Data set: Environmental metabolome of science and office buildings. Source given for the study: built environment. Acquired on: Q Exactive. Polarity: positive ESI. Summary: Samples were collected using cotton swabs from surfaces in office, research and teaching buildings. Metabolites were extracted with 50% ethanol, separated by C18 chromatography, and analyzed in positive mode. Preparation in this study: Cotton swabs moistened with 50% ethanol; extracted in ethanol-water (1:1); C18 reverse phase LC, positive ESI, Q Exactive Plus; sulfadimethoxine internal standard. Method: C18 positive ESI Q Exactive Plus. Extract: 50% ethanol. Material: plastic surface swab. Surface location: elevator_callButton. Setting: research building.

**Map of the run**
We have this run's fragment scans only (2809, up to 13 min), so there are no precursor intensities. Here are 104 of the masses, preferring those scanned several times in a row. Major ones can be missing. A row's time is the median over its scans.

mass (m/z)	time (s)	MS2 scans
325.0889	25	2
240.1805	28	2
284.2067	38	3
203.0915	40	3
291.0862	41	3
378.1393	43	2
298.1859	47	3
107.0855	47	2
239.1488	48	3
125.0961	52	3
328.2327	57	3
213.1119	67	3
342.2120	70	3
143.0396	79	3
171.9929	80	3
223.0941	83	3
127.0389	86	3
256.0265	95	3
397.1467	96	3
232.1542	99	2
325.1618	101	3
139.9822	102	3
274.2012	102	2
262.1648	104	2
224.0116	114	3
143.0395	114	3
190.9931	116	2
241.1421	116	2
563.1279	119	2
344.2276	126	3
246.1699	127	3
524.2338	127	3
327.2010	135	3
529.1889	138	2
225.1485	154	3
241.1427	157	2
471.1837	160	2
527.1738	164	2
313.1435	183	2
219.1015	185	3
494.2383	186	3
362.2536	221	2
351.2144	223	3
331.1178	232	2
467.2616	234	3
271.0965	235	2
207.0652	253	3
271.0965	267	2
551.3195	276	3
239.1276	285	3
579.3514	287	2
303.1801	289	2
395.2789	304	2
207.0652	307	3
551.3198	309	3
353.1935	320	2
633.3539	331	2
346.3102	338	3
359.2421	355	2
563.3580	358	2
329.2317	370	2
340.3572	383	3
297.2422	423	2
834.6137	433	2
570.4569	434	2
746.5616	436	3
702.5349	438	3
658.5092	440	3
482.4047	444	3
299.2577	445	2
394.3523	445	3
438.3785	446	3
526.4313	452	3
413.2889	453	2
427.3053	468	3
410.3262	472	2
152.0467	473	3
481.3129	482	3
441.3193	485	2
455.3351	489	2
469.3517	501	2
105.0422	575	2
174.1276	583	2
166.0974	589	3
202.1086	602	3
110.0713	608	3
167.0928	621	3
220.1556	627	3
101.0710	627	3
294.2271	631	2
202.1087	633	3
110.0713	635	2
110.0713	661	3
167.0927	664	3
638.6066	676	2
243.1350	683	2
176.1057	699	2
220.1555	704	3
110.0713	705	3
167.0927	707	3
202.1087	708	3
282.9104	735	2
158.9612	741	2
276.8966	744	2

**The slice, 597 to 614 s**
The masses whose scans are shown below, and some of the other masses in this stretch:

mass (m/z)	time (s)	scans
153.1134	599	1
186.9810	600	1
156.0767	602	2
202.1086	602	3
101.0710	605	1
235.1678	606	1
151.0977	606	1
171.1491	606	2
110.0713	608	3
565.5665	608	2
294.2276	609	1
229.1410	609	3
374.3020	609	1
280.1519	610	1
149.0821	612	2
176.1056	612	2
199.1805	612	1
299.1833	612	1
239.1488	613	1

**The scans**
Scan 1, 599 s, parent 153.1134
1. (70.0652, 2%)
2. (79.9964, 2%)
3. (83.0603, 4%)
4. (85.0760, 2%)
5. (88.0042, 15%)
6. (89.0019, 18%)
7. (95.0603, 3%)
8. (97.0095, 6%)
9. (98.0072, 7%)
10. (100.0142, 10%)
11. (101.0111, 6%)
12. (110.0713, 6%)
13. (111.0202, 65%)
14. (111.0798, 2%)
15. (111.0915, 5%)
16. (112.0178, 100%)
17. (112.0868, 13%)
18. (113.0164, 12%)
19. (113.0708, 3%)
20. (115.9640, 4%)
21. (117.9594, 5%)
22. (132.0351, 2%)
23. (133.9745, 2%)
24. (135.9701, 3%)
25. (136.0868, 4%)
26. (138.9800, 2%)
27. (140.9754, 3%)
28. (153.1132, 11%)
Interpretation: Ion formula C7H13N4+; adduct and structure open. This scan alone may not settle the call. Some main peaks are unassigned, so the spectrum may be mixed.

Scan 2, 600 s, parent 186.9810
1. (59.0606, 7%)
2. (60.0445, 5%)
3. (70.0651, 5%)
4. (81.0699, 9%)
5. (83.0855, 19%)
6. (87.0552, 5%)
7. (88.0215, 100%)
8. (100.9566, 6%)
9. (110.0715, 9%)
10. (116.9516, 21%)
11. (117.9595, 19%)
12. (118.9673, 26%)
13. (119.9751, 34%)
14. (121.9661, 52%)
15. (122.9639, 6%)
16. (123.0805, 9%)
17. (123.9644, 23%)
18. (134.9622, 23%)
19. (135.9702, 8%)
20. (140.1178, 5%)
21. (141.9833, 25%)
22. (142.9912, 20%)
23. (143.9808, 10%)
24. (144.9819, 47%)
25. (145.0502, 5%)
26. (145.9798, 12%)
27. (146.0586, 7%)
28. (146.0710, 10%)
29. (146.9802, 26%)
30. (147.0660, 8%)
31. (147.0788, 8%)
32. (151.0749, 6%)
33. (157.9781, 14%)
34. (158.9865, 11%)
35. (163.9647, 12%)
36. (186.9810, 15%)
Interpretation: Likely metal adduct ion. Confidence 0.50.

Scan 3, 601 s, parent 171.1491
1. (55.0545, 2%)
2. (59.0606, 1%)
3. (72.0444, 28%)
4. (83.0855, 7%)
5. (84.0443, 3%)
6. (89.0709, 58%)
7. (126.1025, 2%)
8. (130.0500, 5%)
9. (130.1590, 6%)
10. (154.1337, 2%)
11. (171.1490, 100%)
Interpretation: C9H19N2O+; most likely C9H18N2O as [M+H]+. No structure assigned. Confidence 0.90.
Peaks: 72.0444: C3H6NO+ (C6H13N lost); 83.0855: C6H11+ (C3H8N2O lost); 84.0443: C4H6NO+ (C5H13N lost); 89.0709: C3H9N2O+ (C6H10 lost); 171.1490: precursor
Possible structures for C9H18N2O [M+H]+ (probability): 3-Cyclohexyl-1,1-dimethylurea, CN(C)C(=O)NC1CCCCC1 25%; none of these 75%

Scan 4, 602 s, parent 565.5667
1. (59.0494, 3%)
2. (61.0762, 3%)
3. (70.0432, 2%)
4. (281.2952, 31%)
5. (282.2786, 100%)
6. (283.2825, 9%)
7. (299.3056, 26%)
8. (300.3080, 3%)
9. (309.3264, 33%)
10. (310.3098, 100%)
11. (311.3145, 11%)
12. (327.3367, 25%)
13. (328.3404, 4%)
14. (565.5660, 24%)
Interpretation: Likely N-[2-(hexadecanoylamino)ethyl]octadecanamide, CCCCCCCCCCCCCCCCCC(=O)NCCNC(=O)CCCCCCCCCCCCCCC or a close isomer (C36H72N2O2, [M+H]+). Confidence 0.73. Class: Fatty Acyls.
Peaks: 281.2952: C18H37N2+; 282.2786: C18H36NO+; 299.3056: C18H39N2O+; 309.3264: C20H41N2+; 310.3098: C20H40NO+; 327.3367: C20H43N2O+; 565.5660: precursor

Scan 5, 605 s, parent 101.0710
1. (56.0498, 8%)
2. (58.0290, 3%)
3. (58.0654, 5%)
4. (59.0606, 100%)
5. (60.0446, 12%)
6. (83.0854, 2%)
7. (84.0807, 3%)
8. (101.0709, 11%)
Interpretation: C4H9N2O+; most likely C4H8N2O as [M+H]+. No structure assigned. Confidence 0.80.
Peaks: 56.0498: C3H6N+ (CH3NO lost); 58.0654: C3H8N+ (HNCO lost); 59.0606: C2H7N2+ (C2H2O lost); 60.0446: C2H6NO+ (C2H3N lost); 101.0709: precursor

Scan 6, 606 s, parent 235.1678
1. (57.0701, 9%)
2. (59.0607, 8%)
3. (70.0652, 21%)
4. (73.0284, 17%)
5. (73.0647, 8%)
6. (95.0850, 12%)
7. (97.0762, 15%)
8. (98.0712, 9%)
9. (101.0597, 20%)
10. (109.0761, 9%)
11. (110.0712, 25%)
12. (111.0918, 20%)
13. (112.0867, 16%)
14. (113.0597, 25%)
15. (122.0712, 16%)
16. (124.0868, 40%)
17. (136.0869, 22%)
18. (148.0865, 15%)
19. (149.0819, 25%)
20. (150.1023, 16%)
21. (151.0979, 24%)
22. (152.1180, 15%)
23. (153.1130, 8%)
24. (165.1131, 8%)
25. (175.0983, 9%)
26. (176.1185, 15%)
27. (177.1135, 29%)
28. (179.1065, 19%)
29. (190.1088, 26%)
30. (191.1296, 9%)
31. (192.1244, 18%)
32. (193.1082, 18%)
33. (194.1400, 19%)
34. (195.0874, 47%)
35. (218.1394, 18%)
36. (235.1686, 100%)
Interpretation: Neutral losses: C4H8 to 179.1065. Low-mass fragments fit 165.1131 C8H13N4+, 153.1130 C7H13N4+, 152.1180 C8H14N3+, 151.0979 C7H11N4+, 150.1023 C8H12N3+, 149.0819 C7H9N4+, 148.0865 C8H10N3+, 136.0869 C7H10N3+, 124.0868 C6H10N3+, 122.0712 C6H8N3+, 113.0597 C6H9O2+, 112.0867 C5H10N3+, 110.0712 C5H8N3+, 101.0597 C5H9O2+, 98.0712 C4H8N3+, 95.0850 C7H11+, 73.0647 C4H9O+, 73.0284 C3H5O2+, 70.0652 C4H8N+, 59.0607 C2H7N2+, 57.0701 C4H9+.

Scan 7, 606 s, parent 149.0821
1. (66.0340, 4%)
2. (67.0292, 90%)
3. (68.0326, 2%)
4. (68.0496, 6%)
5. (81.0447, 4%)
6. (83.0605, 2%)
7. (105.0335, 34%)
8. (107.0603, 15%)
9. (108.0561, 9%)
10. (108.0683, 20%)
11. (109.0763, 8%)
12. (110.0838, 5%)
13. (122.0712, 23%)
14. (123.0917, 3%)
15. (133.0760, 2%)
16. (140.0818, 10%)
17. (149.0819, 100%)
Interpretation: C7H9N4+; most likely C7H8N4 as [M+H]+. No structure assigned. Confidence 0.80.
Peaks: 66.0340: C4H4N+ (C3H5N3 lost); 67.0292: C3H3N2+ (C4H6N2 lost); 68.0496: C4H6N+ (C3H3N3 lost); 81.0447: C4H5N2+ (C3H4N2 lost); 107.0603: C6H7N2+ (CH2N2 lost); 108.0561: C5H6N3+ (C2H3N lost); 108.0683: C6H8N2+•; 109.0763: C6H9N2+ (CN2 lost); 122.0712: C6H8N3+ (HCN lost); 149.0819: precursor
Possible structures for C7H8N4 [M+H]+ (probability): (4,6-Dimethylpyrimidin-2-yl)cyanamide, Cc1cc(C)nc(NC#N)n1 9%; (2,6-dimethylpyrimidin-4-yl)cyanamide, Cc1cc(NC#N)nc(C)n1 9%; 5,7-dimethyl-[1,2,4]triazolo[1,5-a]pyrimidine, Cc1cc(C)n2ncnc2n1 6%; none of these 76%

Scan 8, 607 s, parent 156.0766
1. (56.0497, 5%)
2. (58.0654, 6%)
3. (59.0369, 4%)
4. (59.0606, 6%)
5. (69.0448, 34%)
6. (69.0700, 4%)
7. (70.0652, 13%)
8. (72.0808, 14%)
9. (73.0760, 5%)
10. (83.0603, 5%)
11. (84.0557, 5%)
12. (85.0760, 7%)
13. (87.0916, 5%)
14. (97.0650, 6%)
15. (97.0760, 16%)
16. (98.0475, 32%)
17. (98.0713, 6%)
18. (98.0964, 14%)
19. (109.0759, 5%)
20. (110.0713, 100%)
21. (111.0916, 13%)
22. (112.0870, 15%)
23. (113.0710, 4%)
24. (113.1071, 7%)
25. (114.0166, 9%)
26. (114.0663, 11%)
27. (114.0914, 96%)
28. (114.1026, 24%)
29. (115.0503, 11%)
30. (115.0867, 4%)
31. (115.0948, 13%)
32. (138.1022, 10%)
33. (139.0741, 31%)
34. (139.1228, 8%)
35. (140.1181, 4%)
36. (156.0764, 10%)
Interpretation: [M+H]+ of C6H9N3O2; best candidate, uncertain: histidine, NC(Cc1c[nH]cn1)C(=O)O. Confidence 0.56.
Peaks: 56.0497: C3H6N+; 58.0654: C3H8N+ (C3H2N2O2 lost); 59.0606: C2H7N2+ (C4H3NO2 lost); 69.0448: C3H5N2+ (C3H5NO2 lost); 70.0652: C4H8N+ (C2H2N2O2 lost); 72.0808: C4H10N+ (C2N2O2 lost); 73.0760: C3H9N2+ (C3HNO2 lost); 83.0603: C4H7N2+ (C2H3NO2 lost); 84.0557: C3H6N3+ (C3H4O2 lost); 85.0760: C4H9N2+ (C2HNO2 lost); 97.0760: C5H9N2+ (CHNO2 lost); 98.0713: C4H8N3+ (C2H2O2 lost); 110.0713: C5H8N3+ (CH2O2 lost); 112.0870: C5H10N3+ (CO2 lost); 113.0710: C5H9N2O+ (HNCO lost); 114.0663: C4H8N3O+ (C2H2O lost); 115.0503: C4H7N2O2+ (C2H3N lost); 139.0741: C6H9N3O+•; 156.0764: precursor
Possible structures for C6H9N3O2 [M+H]+ (probability): histidine, NC(Cc1c[nH]cn1)C(=O)O 56%; none of these 44%

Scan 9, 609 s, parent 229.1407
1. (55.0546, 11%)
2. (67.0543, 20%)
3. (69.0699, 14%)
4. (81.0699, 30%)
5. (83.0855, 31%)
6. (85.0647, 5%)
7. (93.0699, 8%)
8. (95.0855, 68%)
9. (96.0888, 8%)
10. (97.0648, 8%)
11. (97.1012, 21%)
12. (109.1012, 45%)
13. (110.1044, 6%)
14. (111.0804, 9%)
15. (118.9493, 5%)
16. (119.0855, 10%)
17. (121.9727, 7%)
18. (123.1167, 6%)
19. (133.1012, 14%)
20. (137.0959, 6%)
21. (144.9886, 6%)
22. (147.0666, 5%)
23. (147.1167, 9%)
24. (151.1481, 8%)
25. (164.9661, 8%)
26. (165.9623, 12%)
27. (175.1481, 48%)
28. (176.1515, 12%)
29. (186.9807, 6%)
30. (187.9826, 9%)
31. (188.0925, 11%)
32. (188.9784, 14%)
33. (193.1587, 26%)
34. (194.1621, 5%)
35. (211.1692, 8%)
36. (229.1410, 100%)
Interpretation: No annotation.

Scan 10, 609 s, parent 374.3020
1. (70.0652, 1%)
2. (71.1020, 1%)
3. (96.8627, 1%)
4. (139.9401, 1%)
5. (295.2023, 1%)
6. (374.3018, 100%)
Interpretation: Ion formula C22H41NNaO2+; adduct and structure open. Another ion of the same compound would help confirm this.

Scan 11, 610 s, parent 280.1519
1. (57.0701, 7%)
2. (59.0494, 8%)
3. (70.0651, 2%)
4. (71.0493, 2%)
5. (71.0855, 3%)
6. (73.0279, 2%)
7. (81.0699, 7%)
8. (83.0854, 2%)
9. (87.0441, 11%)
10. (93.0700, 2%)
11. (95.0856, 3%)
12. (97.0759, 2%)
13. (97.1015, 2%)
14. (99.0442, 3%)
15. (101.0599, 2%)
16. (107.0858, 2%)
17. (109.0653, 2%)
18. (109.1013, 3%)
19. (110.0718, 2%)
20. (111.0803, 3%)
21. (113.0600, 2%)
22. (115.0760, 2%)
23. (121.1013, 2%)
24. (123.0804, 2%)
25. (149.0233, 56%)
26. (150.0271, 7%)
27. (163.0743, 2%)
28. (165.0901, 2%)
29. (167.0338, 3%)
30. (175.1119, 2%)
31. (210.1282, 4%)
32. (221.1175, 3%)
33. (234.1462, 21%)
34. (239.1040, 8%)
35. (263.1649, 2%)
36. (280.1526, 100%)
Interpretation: Candidate ion formulas, none certain: C13H23NNaO4+ 0.14. Neutral losses: CH2O2 to 234.1462. Low-mass fragments fit 109.1013 C8H13+, 95.0856 C7H11+, 87.0441 C4H7O2+, 81.0699 C6H9+, 59.0494 C3H7O+, 57.0701 C4H9+.

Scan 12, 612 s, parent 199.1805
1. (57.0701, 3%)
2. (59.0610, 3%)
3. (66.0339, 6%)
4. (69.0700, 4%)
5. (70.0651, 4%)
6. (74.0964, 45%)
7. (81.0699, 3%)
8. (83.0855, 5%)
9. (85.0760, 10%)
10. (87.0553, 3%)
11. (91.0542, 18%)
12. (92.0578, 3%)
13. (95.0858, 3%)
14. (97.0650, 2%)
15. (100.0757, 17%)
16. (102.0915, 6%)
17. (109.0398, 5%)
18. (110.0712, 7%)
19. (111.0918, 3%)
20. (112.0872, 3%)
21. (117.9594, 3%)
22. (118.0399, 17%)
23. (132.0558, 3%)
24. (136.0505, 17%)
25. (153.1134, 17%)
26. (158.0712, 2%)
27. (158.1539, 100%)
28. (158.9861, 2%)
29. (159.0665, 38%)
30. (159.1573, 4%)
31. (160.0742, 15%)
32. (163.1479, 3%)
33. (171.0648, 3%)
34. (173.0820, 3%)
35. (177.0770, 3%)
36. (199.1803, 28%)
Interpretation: Ion formula C11H23N2O+; adduct and structure open. Confidence 0.97. Class: Organic carbonic acids and derivatives. This scan alone may not settle the call.
Peaks: 66.0339: C4H4N+; 70.0651: C4H8N+; 74.0964: C4H12N+; 83.0855: C6H11+; 85.0760: C4H9N2+; 91.0542: C7H7+; 100.0757: C5H10NO+ (C6H13N lost); 102.0915: C5H12NO+ (C6H11N lost); 158.1539: C9H20NO+ (C2H3N lost); 199.1803: precursor

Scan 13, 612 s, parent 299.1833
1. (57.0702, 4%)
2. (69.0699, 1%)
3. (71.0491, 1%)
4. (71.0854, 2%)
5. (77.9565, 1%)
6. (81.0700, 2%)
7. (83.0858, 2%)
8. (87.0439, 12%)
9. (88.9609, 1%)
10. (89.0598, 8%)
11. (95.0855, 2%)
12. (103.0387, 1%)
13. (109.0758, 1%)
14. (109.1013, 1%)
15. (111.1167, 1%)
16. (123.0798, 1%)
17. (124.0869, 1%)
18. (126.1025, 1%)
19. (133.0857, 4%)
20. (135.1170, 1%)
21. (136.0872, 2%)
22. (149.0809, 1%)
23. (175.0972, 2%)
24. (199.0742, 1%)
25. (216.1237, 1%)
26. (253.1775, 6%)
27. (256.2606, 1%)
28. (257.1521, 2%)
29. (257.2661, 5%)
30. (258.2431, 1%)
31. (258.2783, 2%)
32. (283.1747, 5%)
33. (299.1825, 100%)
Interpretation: Best ion formula, uncertain: C14H28NaO5+. Another ion of the same compound would help confirm this. Confidence 0.57.
Peaks: 57.0702: C4H9+; 69.0699: C5H9+; 71.0491: C4H7O+; 71.0854: C5H11+; 81.0700: C6H9+; 83.0858: C6H11+; 87.0439: C4H7O2+; 89.0598: C4H9O2+; 95.0855: C7H11+; 103.0387: C4H7O3+; 109.1013: C8H13+; 111.1167: C8H15+; 123.0798: C8H11O+; 133.0857: C6H13O3+; 135.1170: C10H15+; 149.0809: C6H13O4+; 175.0972: C8H15O4+; 253.1775: C13H26NaO3+ (CH2O2 lost); 299.1825: precursor

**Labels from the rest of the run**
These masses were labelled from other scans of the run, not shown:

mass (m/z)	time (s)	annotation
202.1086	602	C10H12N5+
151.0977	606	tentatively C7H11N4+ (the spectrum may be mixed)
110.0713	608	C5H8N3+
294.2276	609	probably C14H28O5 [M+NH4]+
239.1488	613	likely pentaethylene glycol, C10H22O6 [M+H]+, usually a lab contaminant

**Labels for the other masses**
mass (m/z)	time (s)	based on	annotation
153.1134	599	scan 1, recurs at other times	probably C7H13N4+ (the spectrum may be mixed) (perhaps background, or a peak's tail)
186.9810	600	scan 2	probably a metal adduct ion
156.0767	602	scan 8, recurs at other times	tentatively histidine, C6H9N3O2 [M+H]+ (perhaps background, or a peak's tail)
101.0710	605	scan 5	probably C4H8N2O [M+H]+
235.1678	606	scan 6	not assigned
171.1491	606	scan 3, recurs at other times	probably C9H18N2O [M+H]+ (perhaps background, or a peak's tail)
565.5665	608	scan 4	likely N-[2-(hexadecanoylamino)ethyl]octadecanamide or an isomer, C36H72N2O2 [M+H]+, usually a lab contaminant
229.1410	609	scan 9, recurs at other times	not assigned (perhaps background, or a peak's tail)
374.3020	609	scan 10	probably C22H41NNaO2+
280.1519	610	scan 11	not assigned
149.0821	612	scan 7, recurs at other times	probably C7H8N4 [M+H]+ (perhaps background, or a peak's tail)
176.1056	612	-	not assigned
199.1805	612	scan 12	probably C11H23N2O+
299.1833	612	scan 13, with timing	probably [M+Na]+ of the molecule that gives 294.2276 (C14H28O5)

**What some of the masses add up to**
- At 609 s, 2 masses probably come from one molecule, C14H28O5: 294.2276 [M+NH4]+ and 299.1833 [M+Na]+.